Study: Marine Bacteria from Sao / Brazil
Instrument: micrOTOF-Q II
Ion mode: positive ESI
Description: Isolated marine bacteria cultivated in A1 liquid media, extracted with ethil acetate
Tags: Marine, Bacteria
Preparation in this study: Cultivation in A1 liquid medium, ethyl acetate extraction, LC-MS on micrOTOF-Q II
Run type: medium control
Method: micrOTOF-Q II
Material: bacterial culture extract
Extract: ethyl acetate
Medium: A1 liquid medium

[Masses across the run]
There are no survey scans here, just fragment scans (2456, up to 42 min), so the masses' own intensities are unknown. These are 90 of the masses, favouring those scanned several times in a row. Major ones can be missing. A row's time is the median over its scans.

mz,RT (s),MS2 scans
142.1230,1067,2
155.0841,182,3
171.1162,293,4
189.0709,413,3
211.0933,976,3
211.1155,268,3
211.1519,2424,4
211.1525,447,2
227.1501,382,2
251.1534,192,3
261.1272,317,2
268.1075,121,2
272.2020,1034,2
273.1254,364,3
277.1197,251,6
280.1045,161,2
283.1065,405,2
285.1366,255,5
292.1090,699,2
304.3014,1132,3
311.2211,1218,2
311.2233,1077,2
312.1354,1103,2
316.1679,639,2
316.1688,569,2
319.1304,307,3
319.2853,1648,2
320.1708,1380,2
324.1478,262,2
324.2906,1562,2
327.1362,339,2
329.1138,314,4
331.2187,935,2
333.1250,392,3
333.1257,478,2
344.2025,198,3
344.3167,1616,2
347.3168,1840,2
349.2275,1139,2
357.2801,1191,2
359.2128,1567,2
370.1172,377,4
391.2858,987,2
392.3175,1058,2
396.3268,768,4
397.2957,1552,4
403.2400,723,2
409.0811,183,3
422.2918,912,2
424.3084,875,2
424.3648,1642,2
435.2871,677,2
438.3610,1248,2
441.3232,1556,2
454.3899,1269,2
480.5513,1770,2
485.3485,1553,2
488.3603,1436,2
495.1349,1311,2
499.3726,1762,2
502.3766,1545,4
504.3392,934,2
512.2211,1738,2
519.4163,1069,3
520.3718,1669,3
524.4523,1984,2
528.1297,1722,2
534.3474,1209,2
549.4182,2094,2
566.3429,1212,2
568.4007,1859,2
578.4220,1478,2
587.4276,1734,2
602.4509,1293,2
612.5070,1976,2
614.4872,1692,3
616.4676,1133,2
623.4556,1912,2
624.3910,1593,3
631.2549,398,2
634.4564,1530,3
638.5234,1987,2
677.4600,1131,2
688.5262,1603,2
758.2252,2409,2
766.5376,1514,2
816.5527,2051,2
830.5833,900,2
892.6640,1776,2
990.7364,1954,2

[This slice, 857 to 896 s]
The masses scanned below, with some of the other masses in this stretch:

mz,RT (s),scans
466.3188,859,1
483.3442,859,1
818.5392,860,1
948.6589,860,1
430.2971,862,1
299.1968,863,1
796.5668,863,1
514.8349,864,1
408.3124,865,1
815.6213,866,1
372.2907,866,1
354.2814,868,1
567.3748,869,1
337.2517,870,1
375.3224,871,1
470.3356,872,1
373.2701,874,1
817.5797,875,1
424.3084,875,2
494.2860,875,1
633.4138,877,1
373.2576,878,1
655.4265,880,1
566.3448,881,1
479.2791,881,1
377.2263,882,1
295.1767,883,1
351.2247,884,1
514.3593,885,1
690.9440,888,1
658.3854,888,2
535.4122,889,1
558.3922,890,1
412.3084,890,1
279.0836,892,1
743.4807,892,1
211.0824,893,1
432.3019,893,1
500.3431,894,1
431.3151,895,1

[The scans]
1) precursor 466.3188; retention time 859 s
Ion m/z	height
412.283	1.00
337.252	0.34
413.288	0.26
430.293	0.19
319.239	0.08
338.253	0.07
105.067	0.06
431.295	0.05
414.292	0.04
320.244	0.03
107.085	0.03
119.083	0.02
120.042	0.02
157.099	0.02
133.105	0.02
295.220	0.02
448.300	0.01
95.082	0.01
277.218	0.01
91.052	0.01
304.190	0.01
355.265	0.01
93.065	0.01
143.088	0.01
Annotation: [M+H]+ of C26H43NO6. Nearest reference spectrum glycocholic acid, C12C(O)CC3CC(O)CCC3(C)C1CC(O)C1(C)C(C(C)CCC(=O)NCC(=O)O)CCC21; the fit is partial, so an isomer is as likely. Class: Steroids and steroid derivatives.
Assigned peaks: 319.239: C24H31+; 337.252: C24H33O+; 412.283: C26H38NO3+ (loss of 3 H2O); 430.293: C26H40NO4+ (loss of 2 H2O); 448.300: C26H42NO5+ (loss of H2O)

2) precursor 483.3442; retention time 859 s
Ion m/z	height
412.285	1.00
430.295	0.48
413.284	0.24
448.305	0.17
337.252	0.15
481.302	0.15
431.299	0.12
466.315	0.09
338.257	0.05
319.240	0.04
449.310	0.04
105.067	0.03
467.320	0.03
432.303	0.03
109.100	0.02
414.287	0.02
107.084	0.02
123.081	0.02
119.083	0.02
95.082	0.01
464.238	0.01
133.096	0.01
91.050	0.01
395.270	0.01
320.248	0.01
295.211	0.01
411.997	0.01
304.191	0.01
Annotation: Elutes with scan 1, and together they fit one molecule, C26H43NO6, as [M+H]+ there and [M+NH4]+ here. [M+NH4]+ of C26H43NO6: glycocholic acid, CC(CCC(=O)NCC(=O)O)C1CCC2C3C(O)CC4CC(O)CCC4(C)C3CC(O)C12C, or an isomer much like it. (p = 1.00). Likely class: Steroids and steroid derivatives.
Ranked candidates for C26H43NO6 [M+NH4]+: glycocholic acid, CC(CCC(=O)NCC(=O)O)C1CCC2C3C(O)CC4CC(O)CCC4(C)C3CC(O)C12C, p=0.36; CC(CCC(=O)NCC(=O)O)C1CCC2C3(O)CCC4CC(O)CCC4(C)C3CC(O)C12C, p=0.15; glycohyocholic acid, CC(CCC(=O)NCC(=O)O)C1CCC2C3C(O)C(O)C4CC(O)CCC4(C)C3CCC12C, p=0.13; CC(CCC(=O)NCC(=O)O)C1CCC2C3CC(O)C4CC(O)CCC4(C)C3CC(O)C12C, p=0.12; not listed, p=0.24
Assigned peaks: 319.240: C24H31+; 337.252: C24H33O+; 412.285: C26H38NO3+; 413.284: C23H41O6+ (loss of C3H6N2); 430.295: C26H40NO4+ (loss of 2 H2O + NH3); 448.305: C26H42NO5+ (loss of H2O + NH3); 466.315: C26H44NO6+ (loss of NH3)

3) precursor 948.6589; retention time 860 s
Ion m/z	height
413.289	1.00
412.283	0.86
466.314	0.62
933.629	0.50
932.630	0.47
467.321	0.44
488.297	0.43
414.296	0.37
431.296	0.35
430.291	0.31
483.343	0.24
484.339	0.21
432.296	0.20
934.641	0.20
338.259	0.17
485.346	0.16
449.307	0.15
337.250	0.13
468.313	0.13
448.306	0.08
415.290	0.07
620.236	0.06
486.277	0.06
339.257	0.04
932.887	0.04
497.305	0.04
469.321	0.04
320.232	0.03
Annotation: Appears at about the same time as scan 2, and the two masses fit one molecule, C26H43NO6, as [M+NH4]+ there and [2M+NH4]+ here. [2M+NH4]+ of C26H43NO6: glycocholic acid, CC(CCC(=O)NCC(=O)O)C1CCC2C3C(O)CC4CC(O)CCC4(C)C3CC(O)C12C, or an isomer much like it. (p = 0.92). Likely class: Steroids and steroid derivatives. This ion alone may not settle the call.
Assigned peaks: 338.259: C22H32N3+; 412.283: C26H38NO3+; 413.289: C23H41O6+; 449.307: C23H45O8+; 468.313: C22H46NO9+

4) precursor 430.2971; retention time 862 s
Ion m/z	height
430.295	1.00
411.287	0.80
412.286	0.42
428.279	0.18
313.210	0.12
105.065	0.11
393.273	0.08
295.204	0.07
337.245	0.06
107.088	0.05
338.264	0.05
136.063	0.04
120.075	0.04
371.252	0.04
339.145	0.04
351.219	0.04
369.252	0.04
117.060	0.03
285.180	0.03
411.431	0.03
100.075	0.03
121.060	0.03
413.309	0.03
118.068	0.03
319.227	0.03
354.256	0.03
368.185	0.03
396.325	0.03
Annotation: Best ion formula, uncertain: C24H41NNaO4+. This ion alone may not settle the call.

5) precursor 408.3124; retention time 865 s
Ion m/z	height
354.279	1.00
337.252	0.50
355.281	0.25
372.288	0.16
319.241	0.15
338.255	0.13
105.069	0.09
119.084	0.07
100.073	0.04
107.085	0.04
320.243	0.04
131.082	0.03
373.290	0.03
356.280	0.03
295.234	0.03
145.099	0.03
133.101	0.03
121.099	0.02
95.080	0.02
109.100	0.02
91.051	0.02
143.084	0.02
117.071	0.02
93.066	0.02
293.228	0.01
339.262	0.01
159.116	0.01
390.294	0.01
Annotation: Ion formula C24H42NO4+; adduct and structure open. (p = 1.00). Likely class: Steroids and steroid derivatives.
Assigned peaks: 105.069: C8H9+; 107.085: C8H11+; 119.084: C9H11+; 319.241: C24H31+; 337.252: C24H33O+; 354.279: C24H36NO+ (loss of 3 H2O); 372.288: C24H38NO2+ (loss of 2 H2O)

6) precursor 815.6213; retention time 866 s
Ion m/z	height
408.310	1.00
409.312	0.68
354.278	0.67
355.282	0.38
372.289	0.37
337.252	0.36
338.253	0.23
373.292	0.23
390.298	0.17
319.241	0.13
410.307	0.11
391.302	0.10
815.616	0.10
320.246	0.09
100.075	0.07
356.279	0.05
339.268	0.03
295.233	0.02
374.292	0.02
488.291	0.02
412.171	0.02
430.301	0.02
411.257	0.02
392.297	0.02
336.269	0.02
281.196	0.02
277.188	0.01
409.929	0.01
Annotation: Ion formula C48H83N2O8+; adduct and structure open. (p = 0.92).
Assigned peaks: 100.075: C5H10NO+; 319.241: C24H31+; 337.252: C24H33O+; 338.253: C16H36NO6+; 354.278: C24H36NO+; 355.282: C21H39O4+; 356.279: C20H38NO4+; 372.289: C24H38NO2+; 373.292: C21H41O5+; 390.298: C24H40NO3+; 391.302: C21H43O6+; 408.310: C24H42NO4+; 815.616: C48H83N2O8+ (precursor)

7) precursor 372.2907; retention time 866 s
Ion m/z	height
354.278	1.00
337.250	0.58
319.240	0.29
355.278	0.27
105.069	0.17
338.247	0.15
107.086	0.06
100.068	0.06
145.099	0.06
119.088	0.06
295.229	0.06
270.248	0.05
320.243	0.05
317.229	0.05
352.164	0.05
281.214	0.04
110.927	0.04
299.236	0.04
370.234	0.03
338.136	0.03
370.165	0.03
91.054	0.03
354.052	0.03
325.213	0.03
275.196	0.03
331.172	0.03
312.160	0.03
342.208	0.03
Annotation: Ion formula C24H38NO2+; adduct and structure open. (p = 0.97). Likely class: Steroids and steroid derivatives.
Ranked candidates: CC(CCC(N)=O)C1CCC2C3C(O)CC4CC(O)CCC4(C)C3CC(O)C12C as [M+H-2H2O]+, p=0.24; CC(CCC(N)=O)C1CCC2=C3CCC4CC(O)CCC4(C)C3CC(O)C21C as [M+H-H2O]+, p=0.20; CC(CCC(N)=O)C1CCC2C3C(=O)CC4CC(O)CCC4(C)C3CCC12C as [M+H-H2O]+, p=0.07; not listed, p=0.49
Assigned peaks: 105.069: C8H9+; 107.086: C8H11+; 319.240: C24H31+ (loss of 2 H2O + NH3); 337.250: C24H33O+ (loss of H2O + NH3); 338.247: C23H32NO+; 354.278: C24H36NO+ (loss of H2O)

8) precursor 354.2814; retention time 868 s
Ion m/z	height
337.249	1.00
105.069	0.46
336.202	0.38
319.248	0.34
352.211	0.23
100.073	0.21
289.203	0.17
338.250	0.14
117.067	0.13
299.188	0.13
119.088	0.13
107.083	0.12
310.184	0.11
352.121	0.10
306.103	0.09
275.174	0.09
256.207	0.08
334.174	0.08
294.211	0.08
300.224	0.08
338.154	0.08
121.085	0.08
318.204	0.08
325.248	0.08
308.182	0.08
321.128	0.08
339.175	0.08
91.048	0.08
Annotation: Best ion formula, uncertain: C24H36NO+. This ion alone may not settle the call.

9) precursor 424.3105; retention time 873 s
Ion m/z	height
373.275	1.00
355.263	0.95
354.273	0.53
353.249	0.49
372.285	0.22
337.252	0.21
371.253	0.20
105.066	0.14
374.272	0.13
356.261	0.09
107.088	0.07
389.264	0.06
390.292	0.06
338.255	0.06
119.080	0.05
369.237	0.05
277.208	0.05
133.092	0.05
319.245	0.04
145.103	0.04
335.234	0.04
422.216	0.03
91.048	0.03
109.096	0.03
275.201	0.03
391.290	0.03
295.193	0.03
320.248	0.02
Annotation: Likely formula C24H38O5 ([M+NH4]+, ion C24H42NO5+).

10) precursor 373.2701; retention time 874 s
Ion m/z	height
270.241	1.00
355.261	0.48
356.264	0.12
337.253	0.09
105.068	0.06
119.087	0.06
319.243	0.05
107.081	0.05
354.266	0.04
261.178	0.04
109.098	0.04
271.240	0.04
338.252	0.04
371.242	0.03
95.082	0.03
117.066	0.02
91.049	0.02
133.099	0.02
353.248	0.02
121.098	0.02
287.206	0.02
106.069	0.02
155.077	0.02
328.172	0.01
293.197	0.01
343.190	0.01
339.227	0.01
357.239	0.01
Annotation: [M+H]+ of C19H36N2O5, probably Lipoxamycin, CC(C)CCCC(=O)CCCCCCC(=O)CCN(O)C(=O)C(N)CO. (p = 0.71).
Assigned peaks: 105.068: C8H9+; 107.081: C3H11N2O2+; 270.241: C16H32NO2+; 319.243: C17H35O5+ (loss of C2H2N2)

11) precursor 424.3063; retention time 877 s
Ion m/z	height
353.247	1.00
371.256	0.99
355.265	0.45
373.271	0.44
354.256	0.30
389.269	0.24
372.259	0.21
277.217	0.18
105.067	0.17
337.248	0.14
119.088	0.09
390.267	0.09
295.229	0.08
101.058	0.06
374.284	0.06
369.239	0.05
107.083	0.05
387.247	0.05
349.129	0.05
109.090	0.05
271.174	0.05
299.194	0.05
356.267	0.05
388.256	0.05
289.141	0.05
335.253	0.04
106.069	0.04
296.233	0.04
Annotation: [M+NH4]+ of C24H38O5; a weak lead is 3-alpha-7-beta-12-keto, CC(CCC(=O)O)C1CCC2C3C(O)CC4CC(O)CCC4(C)C3CC(=O)C12C or something close to it. (p = 0.59). Likely class: Steroids and steroid derivatives.
Ranked candidates for C24H38O5 [M+NH4]+: 3-alpha-7-beta-12-keto, CC(CCC(=O)O)C1CCC2C3C(O)CC4CC(O)CCC4(C)C3CC(=O)C12C, p=0.19; 6alpha,7alpha-Dihydroxy-3-oxo-5beta-cholan-24-oic Acid, CC(CCC(=O)O)C1CCC2C3C(O)C(O)C4CC(=O)CCC4(C)C3CCC12C, p=0.11; 6beta,12alpha-Dihydroxy-3-oxo-5beta-cholan-24-oic Acid, CC(CCC(=O)O)C1CCC2C3CC(O)C4CC(=O)CCC4(C)C3CC(O)C12C, p=0.05; CC(CCC(=O)O)C1CCC2C3CCC4CC(O)CC(=O)C4(C)C3CC(O)C12C, p=0.04; CC(CCC(=O)O)C1CCC2C3OC(=O)CC4CC(O)CCC4(C)C3CCC12C, p=0.03; not listed, p=0.58
Assigned peaks: 101.058: C5H9O2+; 277.217: C18H29O2+; 353.247: C24H33O2+; 371.256: C24H35O3+ (loss of 2 H2O + NH3); 389.269: C24H37O4+ (loss of H2O + NH3)

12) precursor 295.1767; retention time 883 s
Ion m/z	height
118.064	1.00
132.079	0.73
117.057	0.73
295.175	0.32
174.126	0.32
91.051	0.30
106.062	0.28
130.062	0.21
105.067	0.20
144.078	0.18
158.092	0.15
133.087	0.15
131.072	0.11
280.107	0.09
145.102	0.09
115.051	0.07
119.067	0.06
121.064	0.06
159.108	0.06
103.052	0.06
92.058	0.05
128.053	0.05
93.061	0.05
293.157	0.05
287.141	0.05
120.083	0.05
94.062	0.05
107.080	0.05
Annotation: Ranked ion formulas (unconfirmed): C14H23N4O3+ 0.14. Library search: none.

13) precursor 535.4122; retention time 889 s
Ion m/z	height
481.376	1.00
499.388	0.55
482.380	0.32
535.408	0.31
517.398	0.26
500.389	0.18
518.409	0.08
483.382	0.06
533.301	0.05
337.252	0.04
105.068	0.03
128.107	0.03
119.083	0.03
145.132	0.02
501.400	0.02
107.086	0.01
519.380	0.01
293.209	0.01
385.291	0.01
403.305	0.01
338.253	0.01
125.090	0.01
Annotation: Likely formula C31H54N2O5 ([M+H]+, ion C31H55N2O5+). (p = 0.98). Likely class: Steroids and steroid derivatives.
Ranked candidates for C31H54N2O5 [M+H]+: N-acetyl-cadaverine-CA, CC(=O)NCCCCCNC(=O)CCC(C)C1CCC2C3C(O)CC4CC(O)CCC4(C)C3CC(O)C12C (in silico), p=0.10; CC(=O)NCCCCCNC(=O)CCC(C)C1CCC2C3C(O)C(O)C4CC(O)CCC4(C)C3CCC12C (in silico), p=0.04; not listed, p=0.86
Assigned peaks: 481.376: C31H49N2O2+ (loss of 3 H2O); 499.388: C31H51N2O3+ (loss of 2 H2O); 517.398: C31H53N2O4+ (loss of H2O); 535.408: C31H55N2O5+ (precursor)

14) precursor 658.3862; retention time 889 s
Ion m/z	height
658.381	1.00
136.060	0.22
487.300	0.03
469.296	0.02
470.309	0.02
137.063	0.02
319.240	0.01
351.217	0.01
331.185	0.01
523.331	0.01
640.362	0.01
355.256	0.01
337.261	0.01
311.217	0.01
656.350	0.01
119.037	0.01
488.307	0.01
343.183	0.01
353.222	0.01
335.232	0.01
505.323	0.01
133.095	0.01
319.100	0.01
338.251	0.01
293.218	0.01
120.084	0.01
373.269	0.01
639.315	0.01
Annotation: Formula: undetermined. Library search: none.

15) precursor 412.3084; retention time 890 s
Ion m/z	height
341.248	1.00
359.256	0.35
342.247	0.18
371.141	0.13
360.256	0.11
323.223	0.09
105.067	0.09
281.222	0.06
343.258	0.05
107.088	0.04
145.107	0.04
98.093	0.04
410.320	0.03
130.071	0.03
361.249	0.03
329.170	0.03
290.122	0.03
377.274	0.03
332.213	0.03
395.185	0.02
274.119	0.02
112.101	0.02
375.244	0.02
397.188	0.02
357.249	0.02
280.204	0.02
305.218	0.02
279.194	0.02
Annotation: Ion formula C23H42NO5+; adduct and structure open. (p = 0.97). Likely class: Steroids and steroid derivatives.
Ranked candidates for C23H38O5 [M+NH4]+: Norcholic acid, CC(CC(=O)O)C1CCC2C3C(O)CC4CC(O)CCC4(C)C3CC(O)C12C, p=0.20; CC(CCC(=O)O)C1CCC2C1C(O)CC1C2C(O)CC2CC(O)CCC21C, p=0.04; CC12CCC(O)CC1CC(O)C1C2CC(O)C2(C)C(CCCC(=O)O)CCC12, p=0.03; not listed, p=0.73
Assigned peaks: 341.248: C23H33O2+; 359.256: C23H35O3+ (loss of 2 H2O + NH3)

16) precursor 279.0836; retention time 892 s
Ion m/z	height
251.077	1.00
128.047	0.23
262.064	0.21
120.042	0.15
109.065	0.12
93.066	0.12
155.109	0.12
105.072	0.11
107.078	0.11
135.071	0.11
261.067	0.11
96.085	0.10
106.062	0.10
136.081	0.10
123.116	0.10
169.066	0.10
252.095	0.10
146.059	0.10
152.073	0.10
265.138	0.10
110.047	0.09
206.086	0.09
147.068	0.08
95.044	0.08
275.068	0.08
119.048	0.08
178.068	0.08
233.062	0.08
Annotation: By mass alone: 123.116 C9H15+. Ranked ion formulas (unconfirmed): C9H15N2O8+ 0.08; C10H19N2O3S2+ 0.08. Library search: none.

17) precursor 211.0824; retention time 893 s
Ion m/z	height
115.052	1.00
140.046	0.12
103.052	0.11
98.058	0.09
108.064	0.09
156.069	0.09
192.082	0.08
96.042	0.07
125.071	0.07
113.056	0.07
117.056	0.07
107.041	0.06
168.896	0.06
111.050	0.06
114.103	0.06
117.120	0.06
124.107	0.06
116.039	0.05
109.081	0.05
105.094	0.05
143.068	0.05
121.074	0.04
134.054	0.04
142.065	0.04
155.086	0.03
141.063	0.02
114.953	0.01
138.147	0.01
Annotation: By mass alone: 125.071 C6H9N2O+, 108.064 C3H10NO3+. Formula: undetermined. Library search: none.

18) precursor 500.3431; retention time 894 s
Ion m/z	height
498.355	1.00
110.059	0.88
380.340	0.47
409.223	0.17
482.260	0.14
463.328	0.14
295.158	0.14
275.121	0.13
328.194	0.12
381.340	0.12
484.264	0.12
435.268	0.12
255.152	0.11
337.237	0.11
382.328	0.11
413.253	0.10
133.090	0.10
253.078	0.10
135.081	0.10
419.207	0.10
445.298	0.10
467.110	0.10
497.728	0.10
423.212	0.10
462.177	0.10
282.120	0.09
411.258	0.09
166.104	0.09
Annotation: Formula: undetermined. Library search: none.

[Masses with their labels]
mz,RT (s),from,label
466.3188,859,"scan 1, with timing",probably [M+H]+ of the molecule that gives 483.3442 (glycocholic acid or an isomer)
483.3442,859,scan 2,"glycocholic acid or an isomer, C26H43NO6 [M+NH4]+"
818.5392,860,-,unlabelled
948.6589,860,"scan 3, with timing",probably [2M+NH4]+ of the molecule that gives 483.3442 (glycocholic acid or an isomer)
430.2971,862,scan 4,tentatively C24H41NNaO4+
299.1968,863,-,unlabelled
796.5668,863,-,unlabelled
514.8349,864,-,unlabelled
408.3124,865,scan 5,C24H42NO4+
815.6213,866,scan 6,C48H83N2O8+
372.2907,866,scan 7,C24H38NO2+
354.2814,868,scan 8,tentatively C24H36NO+
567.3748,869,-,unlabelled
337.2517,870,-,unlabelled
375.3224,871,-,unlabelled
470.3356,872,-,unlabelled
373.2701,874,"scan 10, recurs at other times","likely Lipoxamycin, C19H36N2O5 [M+H]+ (perhaps background, or a peak's tail)"
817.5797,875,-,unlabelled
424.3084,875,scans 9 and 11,"tentatively 3-alpha-7-beta-12-keto or an isomer, C24H38O5 [M+NH4]+"
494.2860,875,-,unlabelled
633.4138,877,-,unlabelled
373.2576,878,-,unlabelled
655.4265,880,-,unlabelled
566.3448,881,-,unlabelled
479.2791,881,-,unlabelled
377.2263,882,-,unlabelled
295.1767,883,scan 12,unlabelled
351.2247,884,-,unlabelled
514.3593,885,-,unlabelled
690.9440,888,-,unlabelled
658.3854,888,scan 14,unlabelled
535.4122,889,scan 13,probably C31H54N2O5 [M+H]+
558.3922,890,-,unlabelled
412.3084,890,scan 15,C23H42NO5+
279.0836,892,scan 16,unlabelled
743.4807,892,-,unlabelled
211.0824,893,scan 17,unlabelled
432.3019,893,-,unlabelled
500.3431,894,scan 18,unlabelled
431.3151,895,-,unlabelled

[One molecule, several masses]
- At 859 s, 3 masses probably come from one molecule, glycocholic acid or an isomer (C26H43NO6): 483.3442 [M+NH4]+, 466.3188 [M+H]+ and 948.6589 [2M+NH4]+.